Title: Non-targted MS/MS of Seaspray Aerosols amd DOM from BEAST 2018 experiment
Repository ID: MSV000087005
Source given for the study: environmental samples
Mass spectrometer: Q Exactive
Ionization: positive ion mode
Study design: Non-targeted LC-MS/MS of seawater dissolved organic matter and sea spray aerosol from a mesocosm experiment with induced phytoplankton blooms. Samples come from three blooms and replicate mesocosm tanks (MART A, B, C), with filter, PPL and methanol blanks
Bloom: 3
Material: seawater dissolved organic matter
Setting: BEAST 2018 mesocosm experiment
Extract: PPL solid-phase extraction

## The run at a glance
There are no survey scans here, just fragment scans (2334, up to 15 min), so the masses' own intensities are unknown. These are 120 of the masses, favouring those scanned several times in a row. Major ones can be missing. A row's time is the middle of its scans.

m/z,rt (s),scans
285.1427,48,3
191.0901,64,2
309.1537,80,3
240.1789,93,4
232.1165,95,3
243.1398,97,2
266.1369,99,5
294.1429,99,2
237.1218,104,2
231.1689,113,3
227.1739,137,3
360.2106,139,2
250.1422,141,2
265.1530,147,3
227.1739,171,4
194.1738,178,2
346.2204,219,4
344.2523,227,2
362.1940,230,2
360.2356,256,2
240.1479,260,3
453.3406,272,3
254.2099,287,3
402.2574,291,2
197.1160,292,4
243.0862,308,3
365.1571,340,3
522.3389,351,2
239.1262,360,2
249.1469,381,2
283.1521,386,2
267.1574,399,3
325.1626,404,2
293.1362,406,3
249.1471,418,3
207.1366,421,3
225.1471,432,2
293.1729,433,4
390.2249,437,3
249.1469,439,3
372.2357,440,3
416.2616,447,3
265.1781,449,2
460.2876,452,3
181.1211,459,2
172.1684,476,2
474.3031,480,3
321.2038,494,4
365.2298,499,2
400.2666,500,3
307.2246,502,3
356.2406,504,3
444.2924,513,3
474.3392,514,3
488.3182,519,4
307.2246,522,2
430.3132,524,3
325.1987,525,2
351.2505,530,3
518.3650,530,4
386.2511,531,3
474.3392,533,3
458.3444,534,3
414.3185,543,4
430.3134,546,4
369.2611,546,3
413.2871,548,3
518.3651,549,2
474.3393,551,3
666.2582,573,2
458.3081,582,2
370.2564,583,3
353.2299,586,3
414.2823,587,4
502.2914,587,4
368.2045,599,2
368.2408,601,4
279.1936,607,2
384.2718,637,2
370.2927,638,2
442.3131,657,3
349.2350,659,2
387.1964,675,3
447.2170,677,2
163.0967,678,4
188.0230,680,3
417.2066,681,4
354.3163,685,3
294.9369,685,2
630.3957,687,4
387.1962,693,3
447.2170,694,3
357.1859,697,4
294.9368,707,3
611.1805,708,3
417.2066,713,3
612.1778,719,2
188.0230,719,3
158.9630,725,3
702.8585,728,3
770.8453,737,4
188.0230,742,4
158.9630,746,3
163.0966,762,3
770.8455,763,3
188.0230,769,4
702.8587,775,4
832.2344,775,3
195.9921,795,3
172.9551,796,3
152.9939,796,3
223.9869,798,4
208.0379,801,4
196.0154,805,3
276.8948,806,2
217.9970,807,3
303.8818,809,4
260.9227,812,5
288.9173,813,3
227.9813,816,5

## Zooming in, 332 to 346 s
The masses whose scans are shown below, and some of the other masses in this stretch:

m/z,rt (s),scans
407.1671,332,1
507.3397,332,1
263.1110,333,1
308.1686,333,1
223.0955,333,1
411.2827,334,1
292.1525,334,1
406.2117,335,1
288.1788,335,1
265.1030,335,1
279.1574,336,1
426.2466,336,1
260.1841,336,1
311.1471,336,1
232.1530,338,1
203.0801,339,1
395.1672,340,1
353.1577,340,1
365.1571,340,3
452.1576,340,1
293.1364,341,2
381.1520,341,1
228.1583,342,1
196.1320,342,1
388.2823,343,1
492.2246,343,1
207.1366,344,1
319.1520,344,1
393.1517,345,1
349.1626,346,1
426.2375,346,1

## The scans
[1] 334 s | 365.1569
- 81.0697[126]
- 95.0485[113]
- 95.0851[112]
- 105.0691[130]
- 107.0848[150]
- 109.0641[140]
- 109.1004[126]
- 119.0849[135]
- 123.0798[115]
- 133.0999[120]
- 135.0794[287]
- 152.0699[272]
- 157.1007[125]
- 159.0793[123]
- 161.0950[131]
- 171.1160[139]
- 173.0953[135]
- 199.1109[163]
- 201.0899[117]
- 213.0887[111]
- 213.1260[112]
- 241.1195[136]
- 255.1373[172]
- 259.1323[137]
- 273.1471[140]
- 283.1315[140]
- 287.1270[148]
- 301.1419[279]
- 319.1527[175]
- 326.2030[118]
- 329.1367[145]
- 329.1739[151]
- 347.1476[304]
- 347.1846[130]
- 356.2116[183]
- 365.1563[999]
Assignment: Likely formula C19H24O7 ([M+H]+, ion C19H25O7+). (p = 0.89).
Peak assignments: 81.0697 C6H9+; 95.0485 C6H7O+; 95.0851 C7H11+; 105.0691 C8H9+; 107.0848 C8H11+; 109.0641 C7H9O+; 109.1004 C8H13+; 119.0849 C9H11+; 123.0798 C8H11O+; 133.0999 C10H13+; 135.0794 C9H11O+; 157.1007 C12H13+; 159.0793 C11H11O+; 161.0950 C11H13O+; 171.1160 C13H15+; 173.0953 C12H13O+; 199.1109 C14H15O+; 201.0899 C13H13O2+; 213.0887 C14H13O2+; 213.1260 C15H17O+; 273.1471 C17H21O3+ loss of C2H4O4; 283.1315 C18H19O3+; 301.1419 C18H21O4+ loss of CH2O2 + H2O; 319.1527 C18H23O5+ loss of CH2O2; 329.1367 C19H21O5+ loss of 2 H2O; 347.1476 C19H23O6+ loss of H2O; 365.1563 precursor

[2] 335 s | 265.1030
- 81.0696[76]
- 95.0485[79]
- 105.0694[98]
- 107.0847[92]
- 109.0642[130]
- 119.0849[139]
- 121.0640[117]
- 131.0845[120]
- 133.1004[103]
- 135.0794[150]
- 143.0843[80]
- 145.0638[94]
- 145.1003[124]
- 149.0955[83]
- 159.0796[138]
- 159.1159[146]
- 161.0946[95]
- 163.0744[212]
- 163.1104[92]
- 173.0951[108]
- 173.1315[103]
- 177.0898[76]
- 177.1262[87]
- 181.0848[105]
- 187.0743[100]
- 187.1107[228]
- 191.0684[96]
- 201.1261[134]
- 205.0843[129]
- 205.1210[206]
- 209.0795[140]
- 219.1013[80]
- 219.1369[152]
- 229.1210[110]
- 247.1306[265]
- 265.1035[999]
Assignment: Likely formula C12H18O5 ([M+Na]+, ion C12H18NaO5+). (p = 0.86).
Peak assignments: 81.0696 C6H9+; 95.0485 C6H7O+; 105.0694 C8H9+; 107.0847 C8H11+; 109.0642 C7H9O+; 119.0849 C9H11+; 121.0640 C8H9O+; 131.0845 C10H11+; 133.1004 C10H13+; 135.0794 C9H11O+; 143.0843 C11H11+; 145.0638 C10H9O+; 145.1003 C11H13+; 149.0955 C10H13O+; 159.0796 C11H11O+; 161.0946 C11H13O+; 163.0744 C10H11O2+; 163.1104 C11H15O+; 173.0951 C12H13O+; 177.0898 C11H13O2+; 181.0848 C10H13O3+ loss of C2H5NaO2; 187.0743 C12H11O2+; 191.0684 C11H11O3+; 205.0843 C12H13O3+; 209.0795 C11H13O4+; 265.1035 precursor

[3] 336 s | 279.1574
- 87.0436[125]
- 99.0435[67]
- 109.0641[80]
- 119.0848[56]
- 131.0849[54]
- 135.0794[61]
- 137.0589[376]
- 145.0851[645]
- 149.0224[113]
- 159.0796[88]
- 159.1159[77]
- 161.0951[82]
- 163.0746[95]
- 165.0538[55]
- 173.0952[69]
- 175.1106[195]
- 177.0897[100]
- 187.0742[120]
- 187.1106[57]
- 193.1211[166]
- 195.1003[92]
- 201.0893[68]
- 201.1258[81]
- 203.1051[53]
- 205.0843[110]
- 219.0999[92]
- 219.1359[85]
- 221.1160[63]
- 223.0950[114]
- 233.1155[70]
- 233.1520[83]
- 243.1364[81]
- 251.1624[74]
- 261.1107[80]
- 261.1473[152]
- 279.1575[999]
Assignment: Composition C16H23O4+; not identified further. (p = 1.00).
Peak assignments: 87.0436 C4H7O2+; 99.0435 C5H7O2+; 109.0641 C7H9O+; 119.0848 C9H11+; 131.0849 C10H11+; 135.0794 C9H11O+; 137.0589 C8H9O2+; 145.0851 C7H13O3+; 149.0224 C8H5O3+; 159.0796 C11H11O+; 159.1159 C12H15+; 161.0951 C11H13O+; 163.0746 C10H11O2+; 165.0538 C9H9O3+; 173.0952 C12H13O+; 175.1106 C12H15O+; 177.0897 C11H13O2+; 187.1106 C13H15O+ loss of C3H8O3; 193.1211 C12H17O2+ loss of C4H6O2; 195.1003 C11H15O3+ loss of C5H8O; 201.0893 C13H13O2+; 201.1258 C14H17O+ loss of C2H6O3; 203.1051 C13H15O2+ loss of C3H8O2; 205.0843 C12H13O3+ loss of C4H10O; 219.0999 C13H15O3+ loss of C3H8O; 219.1359 C14H19O2+ loss of C2H4O2; 221.1160 C13H17O3+ loss of C3H6O; 223.0950 C12H15O4+ loss of C4H8; 233.1155 C14H17O3+ loss of C2H6O; 233.1520 C15H21O2+ loss of CH2O2; 243.1364 C16H19O2+ loss of 2 H2O; 251.1624 C15H23O3+ loss of CO; 261.1473 C16H21O3+ loss of H2O; 279.1575 precursor

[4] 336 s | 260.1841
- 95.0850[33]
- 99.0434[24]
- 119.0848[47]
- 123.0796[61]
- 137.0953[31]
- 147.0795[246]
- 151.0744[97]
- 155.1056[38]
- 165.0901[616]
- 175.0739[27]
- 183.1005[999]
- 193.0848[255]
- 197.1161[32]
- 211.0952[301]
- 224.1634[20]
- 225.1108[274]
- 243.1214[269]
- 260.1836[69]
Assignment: Likely formula C13H22O4 ([M+NH4]+, ion C13H26NO4+). (p = 0.84).
Peak assignments: 119.0848 C9H11+; 123.0796 C8H11O+; 147.0795 C10H11O+; 165.0901 C10H13O2+; 183.1005 C10H15O3+; 260.1836 precursor

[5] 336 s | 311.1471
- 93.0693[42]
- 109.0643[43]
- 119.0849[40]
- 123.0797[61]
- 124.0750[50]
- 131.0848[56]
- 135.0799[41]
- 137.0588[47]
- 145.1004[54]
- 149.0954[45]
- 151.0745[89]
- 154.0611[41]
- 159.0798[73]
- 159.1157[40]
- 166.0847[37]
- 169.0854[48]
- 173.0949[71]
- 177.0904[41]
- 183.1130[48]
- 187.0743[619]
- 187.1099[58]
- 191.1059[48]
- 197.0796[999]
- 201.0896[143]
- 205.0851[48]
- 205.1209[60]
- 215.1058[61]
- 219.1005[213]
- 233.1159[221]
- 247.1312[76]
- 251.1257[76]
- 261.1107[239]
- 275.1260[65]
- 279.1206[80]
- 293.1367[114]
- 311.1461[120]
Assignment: Tentatively COC1=C(OC)C(=O)C(CCC(C)CCC(=O)O)=C(C)C1=O or a related isomer (C16H22O6, [M+H]+). (p = 0.50).
Peak assignments: 93.0693 C7H9+; 109.0643 C7H9O+; 123.0797 C8H11O+; 131.0848 C10H11+; 135.0799 C9H11O+; 137.0588 C8H9O2+; 145.1004 C11H13+; 149.0954 C10H13O+; 151.0745 C9H11O2+; 159.0798 C11H11O+; 159.1157 C12H15+; 169.0854 C9H13O3+; 173.0949 C12H13O+; 177.0904 C11H13O2+; 187.1099 C13H15O+; 191.1059 C12H15O2+; 197.0796 C10H13O4+; 201.0896 C13H13O2+; 205.0851 C12H13O3+; 205.1209 C13H17O2+; 215.1058 C14H15O2+; 219.1005 C13H15O3+ loss of C3H8O3; 233.1159 C14H17O3+ loss of C2H6O3; 247.1312 C15H19O3+ loss of CH2O2 + H2O; 251.1257 C14H19O4+ loss of C2H4O2; 261.1107 C15H17O4+; 275.1260 C16H19O4+ loss of 2 H2O; 279.1206 C15H19O5+ loss of CH4O; 293.1367 C16H21O5+ loss of H2O; 311.1461 precursor
Structure candidates for C16H22O6 [M+H]+, most likely first: 21% COC1=C(OC)C(=O)C(CCC(C)CCC(=O)O)=C(C)C1=O; 79% not listed

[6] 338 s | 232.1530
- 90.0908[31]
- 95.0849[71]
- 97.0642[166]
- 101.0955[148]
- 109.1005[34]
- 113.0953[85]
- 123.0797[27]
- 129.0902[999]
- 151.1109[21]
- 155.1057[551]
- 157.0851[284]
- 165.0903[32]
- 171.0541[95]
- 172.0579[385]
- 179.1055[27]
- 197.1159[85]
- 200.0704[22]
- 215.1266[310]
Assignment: Likely formula C11H18O4 ([M+NH4]+, ion C11H22NO4+). (p = 0.97).
Peak assignments: 95.0849 C7H11+; 97.0642 C6H9O+; 101.0955 C6H13O+; 113.0953 C7H13O+; 129.0902 C7H13O2+; 155.1057 C9H15O2+ loss of C2H7NO2; 157.0851 C8H13O3+ loss of C3H9NO; 197.1159 C11H17O3+ loss of H2O + NH3; 215.1266 C11H19O4+ loss of NH3

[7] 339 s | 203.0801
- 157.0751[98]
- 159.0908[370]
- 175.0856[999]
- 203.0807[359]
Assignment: Likely formula C11H10N2O2 ([M+H]+, ion C11H11N2O2+). (p = 0.97).
Peak assignments: 157.0751 C10H9N2+ loss of CH2O2; 159.0908 C10H11N2+ loss of CO2; 175.0856 C10H11N2O+ loss of CO; 203.0807 precursor
Structure candidates for C11H10N2O2 [M+H]+, most likely first: 29% 6,7-dimethylquinoxaline-2-carboxylic acid, Cc1cc2ncc(C(=O)O)nc2cc1C; 71% not listed

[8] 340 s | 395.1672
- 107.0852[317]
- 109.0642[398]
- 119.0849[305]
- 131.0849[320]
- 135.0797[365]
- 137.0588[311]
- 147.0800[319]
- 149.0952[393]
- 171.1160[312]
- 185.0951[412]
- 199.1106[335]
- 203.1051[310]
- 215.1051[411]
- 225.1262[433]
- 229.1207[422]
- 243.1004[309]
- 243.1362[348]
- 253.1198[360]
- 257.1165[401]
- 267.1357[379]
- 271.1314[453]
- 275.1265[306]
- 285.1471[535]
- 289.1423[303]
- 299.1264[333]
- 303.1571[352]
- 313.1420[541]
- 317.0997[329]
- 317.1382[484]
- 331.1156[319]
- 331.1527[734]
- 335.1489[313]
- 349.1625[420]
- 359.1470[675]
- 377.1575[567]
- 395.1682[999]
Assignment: Likely formula C20H26O8 ([M+H]+, ion C20H27O8+). (p = 0.92).
Peak assignments: 107.0852 C8H11+; 109.0642 C7H9O+; 119.0849 C9H11+; 131.0849 C10H11+; 135.0797 C9H11O+; 137.0588 C8H9O2+; 147.0800 C10H11O+; 149.0952 C10H13O+; 171.1160 C13H15+; 185.0951 C13H13O+; 199.1106 C14H15O+; 203.1051 C13H15O2+; 215.1051 C14H15O2+; 225.1262 C16H17O+; 229.1207 C15H17O2+; 243.1004 C15H15O3+; 243.1362 C16H19O2+; 253.1198 C17H17O2+; 257.1165 C16H17O3+; 267.1357 C18H19O2+; 271.1314 C17H19O3+; 275.1265 C16H19O4+; 285.1471 C18H21O3+; 289.1423 C17H21O4+; 299.1264 C18H19O4+; 303.1571 C18H23O4+ loss of C2H4O4; 313.1420 C19H21O4+; 317.0997 C17H17O6+; 331.1156 C18H19O6+; 331.1527 C19H23O5+ loss of CH2O2 + H2O; 349.1625 C19H25O6+ loss of CH2O2; 359.1470 C20H23O6+ loss of 2 H2O; 377.1575 C20H25O7+ loss of H2O; 395.1682 precursor

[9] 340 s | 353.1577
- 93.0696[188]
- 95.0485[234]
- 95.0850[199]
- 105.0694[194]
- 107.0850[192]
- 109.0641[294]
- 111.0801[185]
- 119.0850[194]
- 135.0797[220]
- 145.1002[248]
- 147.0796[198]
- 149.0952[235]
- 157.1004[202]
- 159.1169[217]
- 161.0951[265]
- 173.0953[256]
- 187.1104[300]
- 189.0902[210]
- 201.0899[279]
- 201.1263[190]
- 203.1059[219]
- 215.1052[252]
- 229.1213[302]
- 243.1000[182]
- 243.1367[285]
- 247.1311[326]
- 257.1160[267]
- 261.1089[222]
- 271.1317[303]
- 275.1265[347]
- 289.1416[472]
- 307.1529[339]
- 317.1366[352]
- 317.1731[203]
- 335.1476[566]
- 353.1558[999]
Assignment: Likely formula C18H24O7 ([M+H]+, ion C18H25O7+). (p = 0.95).
Peak assignments: 93.0696 C7H9+; 95.0485 C6H7O+; 95.0850 C7H11+; 105.0694 C8H9+; 107.0850 C8H11+; 109.0641 C7H9O+; 111.0801 C7H11O+; 119.0850 C9H11+; 135.0797 C9H11O+; 145.1002 C11H13+; 147.0796 C10H11O+; 149.0952 C10H13O+; 157.1004 C12H13+; 161.0951 C11H13O+; 173.0953 C12H13O+; 187.1104 C13H15O+; 189.0902 C12H13O2+; 201.0899 C13H13O2+; 201.1263 C14H17O+; 203.1059 C13H15O2+; 215.1052 C14H15O2+; 229.1213 C15H17O2+; 243.1000 C15H15O3+; 243.1367 C16H19O2+; 247.1311 C15H19O3+; 257.1160 C16H17O3+; 271.1317 C17H19O3+; 275.1265 C16H19O4+ loss of C2H6O3; 289.1416 C17H21O4+ loss of CH2O2 + H2O; 307.1529 C17H23O5+ loss of CH2O2; 317.1366 C18H21O5+ loss of 2 H2O; 335.1476 C18H23O6+ loss of H2O; 353.1558 precursor

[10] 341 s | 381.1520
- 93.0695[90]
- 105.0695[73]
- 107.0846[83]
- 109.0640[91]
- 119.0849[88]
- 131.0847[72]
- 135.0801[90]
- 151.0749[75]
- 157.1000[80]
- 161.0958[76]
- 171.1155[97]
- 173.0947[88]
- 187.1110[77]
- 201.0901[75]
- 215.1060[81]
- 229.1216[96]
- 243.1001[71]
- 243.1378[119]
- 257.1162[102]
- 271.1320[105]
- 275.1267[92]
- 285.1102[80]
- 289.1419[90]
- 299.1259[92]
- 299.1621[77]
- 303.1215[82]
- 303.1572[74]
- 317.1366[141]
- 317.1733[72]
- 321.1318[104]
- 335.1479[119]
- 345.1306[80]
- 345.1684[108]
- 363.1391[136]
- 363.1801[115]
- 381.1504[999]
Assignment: Likely formula C19H24O8 ([M+H]+, ion C19H25O8+). (p = 0.83).
Peak assignments: 93.0695 C7H9+; 105.0695 C8H9+; 107.0846 C8H11+; 109.0640 C7H9O+; 119.0849 C9H11+; 131.0847 C10H11+; 135.0801 C9H11O+; 151.0749 C9H11O2+; 157.1000 C12H13+; 161.0958 C11H13O+; 171.1155 C13H15+; 173.0947 C12H13O+; 187.1110 C13H15O+; 201.0901 C13H13O2+; 215.1060 C14H15O2+; 229.1216 C15H17O2+; 243.1001 C15H15O3+; 257.1162 C16H17O3+; 271.1320 C17H19O3+; 275.1267 C16H19O4+; 285.1102 C17H17O4+; 289.1419 C17H21O4+ loss of C2H4O4; 299.1259 C18H19O4+; 303.1215 C17H19O5+ loss of C2H6O3; 303.1572 C18H23O4+ loss of CH2O4; 317.1366 C18H21O5+ loss of CH2O2 + H2O; 321.1318 C17H21O6+ loss of C2H4O2; 345.1306 C19H21O6+ loss of 2 H2O; 381.1504 precursor

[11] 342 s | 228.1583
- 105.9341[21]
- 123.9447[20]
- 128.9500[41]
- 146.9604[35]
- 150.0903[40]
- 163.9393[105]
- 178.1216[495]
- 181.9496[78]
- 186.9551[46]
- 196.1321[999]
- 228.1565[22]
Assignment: Composition C12H22NO3+; not identified further. (p = 1.00).
Peak assignments: 150.0903 C9H12NO+; 178.1216 C11H16NO+; 196.1321 C11H18NO2+ loss of CH4O; 228.1565 precursor

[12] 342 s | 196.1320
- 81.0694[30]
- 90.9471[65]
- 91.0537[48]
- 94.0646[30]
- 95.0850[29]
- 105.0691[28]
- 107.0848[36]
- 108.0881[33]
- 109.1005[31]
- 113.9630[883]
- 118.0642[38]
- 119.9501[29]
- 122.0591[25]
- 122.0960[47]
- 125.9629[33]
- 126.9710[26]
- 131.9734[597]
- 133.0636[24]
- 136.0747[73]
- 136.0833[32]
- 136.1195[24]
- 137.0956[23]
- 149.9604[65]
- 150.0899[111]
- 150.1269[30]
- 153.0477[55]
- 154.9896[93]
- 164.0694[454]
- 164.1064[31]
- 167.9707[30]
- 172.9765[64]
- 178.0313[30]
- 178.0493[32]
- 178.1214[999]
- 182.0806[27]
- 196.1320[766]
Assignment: Composition C11H18NO2+; not identified further. Much of the strong signal is not assigned to this ion.

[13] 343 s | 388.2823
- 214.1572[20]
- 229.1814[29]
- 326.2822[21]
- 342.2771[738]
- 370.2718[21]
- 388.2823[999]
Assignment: Composition C24H38NO3+; not identified further. (p = 1.00).
Peak assignments: 342.2771 C23H36NO+ loss of CH2O2; 388.2823 precursor

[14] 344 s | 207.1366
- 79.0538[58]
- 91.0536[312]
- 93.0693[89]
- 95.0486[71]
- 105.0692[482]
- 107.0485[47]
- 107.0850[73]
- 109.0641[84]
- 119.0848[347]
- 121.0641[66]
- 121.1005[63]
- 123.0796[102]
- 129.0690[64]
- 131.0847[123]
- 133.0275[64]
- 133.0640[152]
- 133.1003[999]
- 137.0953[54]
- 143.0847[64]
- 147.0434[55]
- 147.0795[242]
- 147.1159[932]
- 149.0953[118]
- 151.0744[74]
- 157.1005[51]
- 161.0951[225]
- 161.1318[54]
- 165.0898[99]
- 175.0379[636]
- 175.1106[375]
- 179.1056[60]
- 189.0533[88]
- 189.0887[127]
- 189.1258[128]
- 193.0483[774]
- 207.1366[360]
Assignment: Composition C13H19O2+; not identified further. (p = 1.00).
Peak assignments: 79.0538 C6H7+; 91.0536 C7H7+; 93.0693 C7H9+; 95.0486 C6H7O+; 105.0692 C8H9+; 107.0485 C7H7O+; 107.0850 C8H11+; 109.0641 C7H9O+ loss of C6H10O; 119.0848 C9H11+ loss of C4H8O2; 121.0641 C8H9O+ loss of C5H10O; 121.1005 C9H13+ loss of C4H6O2; 123.0796 C8H11O+ loss of C5H8O; 129.0690 C10H9+; 131.0847 C10H11+ loss of C3H8O2; 133.0640 C9H9O+ loss of C4H10O; 133.1003 C10H13+ loss of C3H6O2; 137.0953 C9H13O+ loss of C4H6O; 143.0847 C11H11+; 147.0795 C10H11O+ loss of C3H8O; 147.1159 C11H15+ loss of C2H4O2; 149.0953 C10H13O+ loss of C3H6O; 151.0744 C9H11O2+ loss of C4H8; 157.1005 C12H13+; 161.0951 C11H13O+ loss of C2H6O; 161.1318 C12H17+ loss of CH2O2; 165.0898 C10H13O2+ loss of C3H6; 175.1106 C12H15O+ loss of CH4O; 179.1056 C11H15O2+ loss of C2H4; 189.1258 C13H17O+ loss of H2O; 207.1366 precursor

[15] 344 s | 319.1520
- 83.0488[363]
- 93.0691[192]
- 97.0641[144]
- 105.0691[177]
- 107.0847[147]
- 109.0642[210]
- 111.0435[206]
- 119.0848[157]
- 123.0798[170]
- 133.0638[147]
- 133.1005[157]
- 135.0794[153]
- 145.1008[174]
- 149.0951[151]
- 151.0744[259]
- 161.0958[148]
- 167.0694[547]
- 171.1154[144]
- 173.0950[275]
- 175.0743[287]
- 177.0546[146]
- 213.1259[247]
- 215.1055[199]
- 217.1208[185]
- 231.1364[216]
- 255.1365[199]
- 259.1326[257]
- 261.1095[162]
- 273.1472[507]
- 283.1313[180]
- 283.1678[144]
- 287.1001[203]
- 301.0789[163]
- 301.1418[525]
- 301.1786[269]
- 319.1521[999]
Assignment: Composition C18H23O5+; not identified further. (p = 1.00).
Peak assignments: 83.0488 C5H7O+; 93.0691 C7H9+; 97.0641 C6H9O+; 105.0691 C8H9+; 107.0847 C8H11+; 109.0642 C7H9O+; 111.0435 C6H7O2+; 119.0848 C9H11+; 123.0798 C8H11O+; 133.0638 C9H9O+; 133.1005 C10H13+; 135.0794 C9H11O+; 145.1008 C11H13+; 149.0951 C10H13O+; 151.0744 C9H11O2+; 161.0958 C11H13O+; 167.0694 C9H11O3+; 171.1154 C13H15+; 173.0950 C12H13O+; 175.0743 C11H11O2+; 213.1259 C15H17O+; 215.1055 C14H15O2+; 217.1208 C14H17O2+; 231.1364 C15H19O2+ loss of C3H4O3; 255.1365 C17H19O2+ loss of CH2O2 + H2O; 261.1095 C15H17O4+ loss of C3H6O; 273.1472 C17H21O3+ loss of CH2O2; 283.1313 C18H19O3+ loss of 2 H2O; 301.1418 C18H21O4+ loss of H2O; 319.1521 precursor

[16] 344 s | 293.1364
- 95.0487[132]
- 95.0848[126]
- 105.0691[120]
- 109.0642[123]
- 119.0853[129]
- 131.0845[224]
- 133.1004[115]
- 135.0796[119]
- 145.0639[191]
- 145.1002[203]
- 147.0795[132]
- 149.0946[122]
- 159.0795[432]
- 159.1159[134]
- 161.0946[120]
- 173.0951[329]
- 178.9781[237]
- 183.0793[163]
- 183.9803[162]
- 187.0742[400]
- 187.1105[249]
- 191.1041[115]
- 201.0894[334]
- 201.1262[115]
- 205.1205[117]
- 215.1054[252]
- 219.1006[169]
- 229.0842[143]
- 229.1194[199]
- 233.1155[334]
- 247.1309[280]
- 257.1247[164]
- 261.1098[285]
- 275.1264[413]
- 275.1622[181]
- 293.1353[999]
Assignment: Appears at about the same time as scan 5, and together they fit one molecule, C16H22O6, as [M+H]+ there and [M+H-H2O]+ here. So this ion is probably C16H21O5+.
Peak assignments: 95.0487 C6H7O+; 95.0848 C7H11+; 105.0691 C8H9+; 109.0642 C7H9O+; 119.0853 C9H11+; 131.0845 C10H11+; 133.1004 C10H13+; 135.0796 C9H11O+; 145.0639 C10H9O+; 145.1002 C11H13+; 147.0795 C10H11O+; 149.0946 C10H13O+; 159.0795 C11H11O+; 159.1159 C12H15+; 161.0946 C11H13O+; 173.0951 C12H13O+; 183.0793 C13H11O+; 187.0742 C12H11O2+; 187.1105 C13H15O+; 201.0894 C13H13O2+ loss of C3H8O3; 201.1262 C14H17O+ loss of C2H4O4; 205.1205 C13H17O2+ loss of C3H4O3; 215.1054 C14H15O2+ loss of C2H6O3; 219.1006 C13H15O3+ loss of C3H6O2; 229.0842 C14H13O3+; 233.1155 C14H17O3+ loss of C2H4O2; 247.1309 C15H19O3+ loss of CH2O2; 261.1098 C15H17O4+ loss of CH4O; 275.1264 C16H19O4+ loss of H2O; 293.1353 precursor

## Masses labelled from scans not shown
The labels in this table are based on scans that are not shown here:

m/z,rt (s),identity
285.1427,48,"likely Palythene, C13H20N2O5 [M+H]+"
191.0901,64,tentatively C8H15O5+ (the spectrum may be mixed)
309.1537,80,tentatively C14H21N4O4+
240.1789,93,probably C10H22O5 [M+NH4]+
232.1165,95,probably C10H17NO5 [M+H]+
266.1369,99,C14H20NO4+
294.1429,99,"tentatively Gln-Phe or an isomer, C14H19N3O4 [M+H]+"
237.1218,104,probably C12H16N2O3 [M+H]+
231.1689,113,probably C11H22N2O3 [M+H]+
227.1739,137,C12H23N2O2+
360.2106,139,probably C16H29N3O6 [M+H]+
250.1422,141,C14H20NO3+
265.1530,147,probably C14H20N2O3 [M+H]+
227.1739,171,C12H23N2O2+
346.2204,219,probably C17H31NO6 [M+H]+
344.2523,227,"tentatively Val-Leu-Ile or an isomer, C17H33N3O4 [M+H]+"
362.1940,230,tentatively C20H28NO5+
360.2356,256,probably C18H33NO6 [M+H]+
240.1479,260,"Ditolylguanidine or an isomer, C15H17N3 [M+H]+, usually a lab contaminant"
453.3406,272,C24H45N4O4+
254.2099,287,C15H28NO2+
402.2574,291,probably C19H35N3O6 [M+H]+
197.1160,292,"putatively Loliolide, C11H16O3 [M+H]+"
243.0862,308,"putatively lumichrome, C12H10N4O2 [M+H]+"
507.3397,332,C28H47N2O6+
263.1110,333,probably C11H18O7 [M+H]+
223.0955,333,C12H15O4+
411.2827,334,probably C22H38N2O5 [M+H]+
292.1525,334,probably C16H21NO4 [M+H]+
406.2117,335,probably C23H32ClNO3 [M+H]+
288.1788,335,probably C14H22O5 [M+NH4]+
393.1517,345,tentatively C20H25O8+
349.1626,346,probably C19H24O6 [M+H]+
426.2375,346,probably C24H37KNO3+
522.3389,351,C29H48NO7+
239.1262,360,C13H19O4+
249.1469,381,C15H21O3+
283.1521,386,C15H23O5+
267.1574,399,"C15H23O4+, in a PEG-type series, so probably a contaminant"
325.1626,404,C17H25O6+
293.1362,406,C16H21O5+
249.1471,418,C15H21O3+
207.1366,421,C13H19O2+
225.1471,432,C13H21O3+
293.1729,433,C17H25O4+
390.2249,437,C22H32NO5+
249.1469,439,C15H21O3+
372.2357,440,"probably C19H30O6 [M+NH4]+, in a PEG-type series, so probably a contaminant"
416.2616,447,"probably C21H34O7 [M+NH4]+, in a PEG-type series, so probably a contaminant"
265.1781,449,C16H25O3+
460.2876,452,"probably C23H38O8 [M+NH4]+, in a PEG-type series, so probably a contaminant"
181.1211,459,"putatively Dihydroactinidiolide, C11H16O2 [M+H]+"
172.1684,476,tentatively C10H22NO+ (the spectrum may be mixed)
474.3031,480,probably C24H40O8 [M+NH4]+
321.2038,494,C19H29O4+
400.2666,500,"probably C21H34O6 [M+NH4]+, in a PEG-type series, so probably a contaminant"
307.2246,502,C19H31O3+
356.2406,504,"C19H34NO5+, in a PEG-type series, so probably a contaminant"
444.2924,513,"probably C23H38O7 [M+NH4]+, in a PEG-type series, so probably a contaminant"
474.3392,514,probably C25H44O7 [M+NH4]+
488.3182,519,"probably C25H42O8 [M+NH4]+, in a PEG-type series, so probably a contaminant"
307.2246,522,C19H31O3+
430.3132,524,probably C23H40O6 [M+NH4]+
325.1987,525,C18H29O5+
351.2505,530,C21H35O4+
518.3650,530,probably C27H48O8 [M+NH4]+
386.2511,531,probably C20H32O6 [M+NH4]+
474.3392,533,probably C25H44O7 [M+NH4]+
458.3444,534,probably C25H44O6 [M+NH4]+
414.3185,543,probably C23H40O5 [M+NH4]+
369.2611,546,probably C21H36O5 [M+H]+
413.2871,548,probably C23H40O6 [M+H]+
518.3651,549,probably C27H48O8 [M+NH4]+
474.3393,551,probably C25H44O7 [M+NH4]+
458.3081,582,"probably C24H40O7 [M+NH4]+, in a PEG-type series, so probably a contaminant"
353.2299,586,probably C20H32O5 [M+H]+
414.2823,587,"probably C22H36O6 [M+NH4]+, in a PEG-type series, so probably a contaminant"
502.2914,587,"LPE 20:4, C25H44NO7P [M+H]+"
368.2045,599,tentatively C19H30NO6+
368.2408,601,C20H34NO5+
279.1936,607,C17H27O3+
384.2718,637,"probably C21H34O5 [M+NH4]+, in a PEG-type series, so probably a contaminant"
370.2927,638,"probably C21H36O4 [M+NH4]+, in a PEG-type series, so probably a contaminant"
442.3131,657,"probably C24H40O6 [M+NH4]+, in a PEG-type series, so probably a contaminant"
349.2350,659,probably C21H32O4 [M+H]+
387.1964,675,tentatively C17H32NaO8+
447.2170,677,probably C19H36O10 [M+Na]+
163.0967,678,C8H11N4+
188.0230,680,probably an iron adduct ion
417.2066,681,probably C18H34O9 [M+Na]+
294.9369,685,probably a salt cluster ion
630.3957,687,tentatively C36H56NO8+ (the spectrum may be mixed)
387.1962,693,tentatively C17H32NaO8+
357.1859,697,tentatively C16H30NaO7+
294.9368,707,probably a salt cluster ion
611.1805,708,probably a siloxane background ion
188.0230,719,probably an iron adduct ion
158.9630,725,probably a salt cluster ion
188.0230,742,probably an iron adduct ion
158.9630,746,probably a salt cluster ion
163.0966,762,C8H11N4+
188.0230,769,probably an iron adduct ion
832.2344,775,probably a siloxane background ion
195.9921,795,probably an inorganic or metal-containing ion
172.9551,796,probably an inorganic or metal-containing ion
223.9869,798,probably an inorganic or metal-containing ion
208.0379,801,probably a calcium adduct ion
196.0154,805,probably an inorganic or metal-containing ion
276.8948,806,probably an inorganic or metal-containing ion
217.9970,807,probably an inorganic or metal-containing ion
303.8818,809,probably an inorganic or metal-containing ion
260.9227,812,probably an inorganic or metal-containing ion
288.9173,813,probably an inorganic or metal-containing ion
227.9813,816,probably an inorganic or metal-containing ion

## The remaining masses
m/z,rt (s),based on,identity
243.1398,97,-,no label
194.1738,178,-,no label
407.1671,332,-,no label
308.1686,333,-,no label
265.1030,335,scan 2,probably C12H18O5 [M+Na]+
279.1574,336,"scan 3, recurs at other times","C16H23O4+ (perhaps background, or a peak's tail)"
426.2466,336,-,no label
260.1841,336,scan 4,probably C13H22O4 [M+NH4]+
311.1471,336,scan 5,"tentatively COC1=C(OC)C(=O)C(CCC(C)CCC(=O)O)=C(C)C1=O or an isomer, C16H22O6 [M+H]+"
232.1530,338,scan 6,probably C11H18O4 [M+NH4]+
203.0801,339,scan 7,probably C11H10N2O2 [M+H]+
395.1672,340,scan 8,probably C20H26O8 [M+H]+
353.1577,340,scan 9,probably C18H24O7 [M+H]+
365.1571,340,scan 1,probably C19H24O7 [M+H]+
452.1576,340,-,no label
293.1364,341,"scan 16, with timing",probably [M+H-H2O]+ of the molecule that gives 311.1471 (tentatively COC1=C(OC)C(=O)C(CCC(C)CCC(=O)O)=C(C)C1=O or an isomer)
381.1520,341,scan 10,probably C19H24O8 [M+H]+
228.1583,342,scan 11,C12H22NO3+
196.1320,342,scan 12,probably C11H18NO2+ (the spectrum may be mixed)
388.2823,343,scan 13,C24H38NO3+
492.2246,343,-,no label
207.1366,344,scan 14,C13H19O2+
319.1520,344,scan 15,C18H23O5+
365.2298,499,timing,"probably [M+H-H2O]+ of the molecule that gives 400.2666 (C21H34O6), in a PEG-type series, so probably a contaminant"
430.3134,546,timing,probably [M+NH4]+ of the molecule that gives 413.2871 (C23H40O6)
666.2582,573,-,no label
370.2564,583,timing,probably [M+NH4]+ of the molecule that gives 353.2299 (C20H32O5)
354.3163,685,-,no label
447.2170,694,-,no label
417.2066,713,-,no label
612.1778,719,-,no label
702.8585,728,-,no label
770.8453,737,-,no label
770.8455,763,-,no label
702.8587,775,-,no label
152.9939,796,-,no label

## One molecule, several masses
- At 336 s, 2 masses probably come from one molecule, tentatively COC1=C(OC)C(=O)C(CCC(C)CCC(=O)O)=C(C)C1=O or an isomer (C16H22O6): 311.1471 [M+H]+ and 293.1364 [M+H-H2O]+.
- At 500 s, 2 masses probably come from one molecule, C21H34O6, in a PEG-type series, so probably a contaminant: 400.2666 [M+NH4]+ and 365.2298 [M+H-H2O]+.
- At 548 s, 2 masses probably come from one molecule, C23H40O6: 413.2871 [M+H]+ and 430.3134 [M+NH4]+.
- At 586 s, 2 masses probably come from one molecule, C20H32O5: 353.2299 [M+H]+ and 370.2564 [M+NH4]+.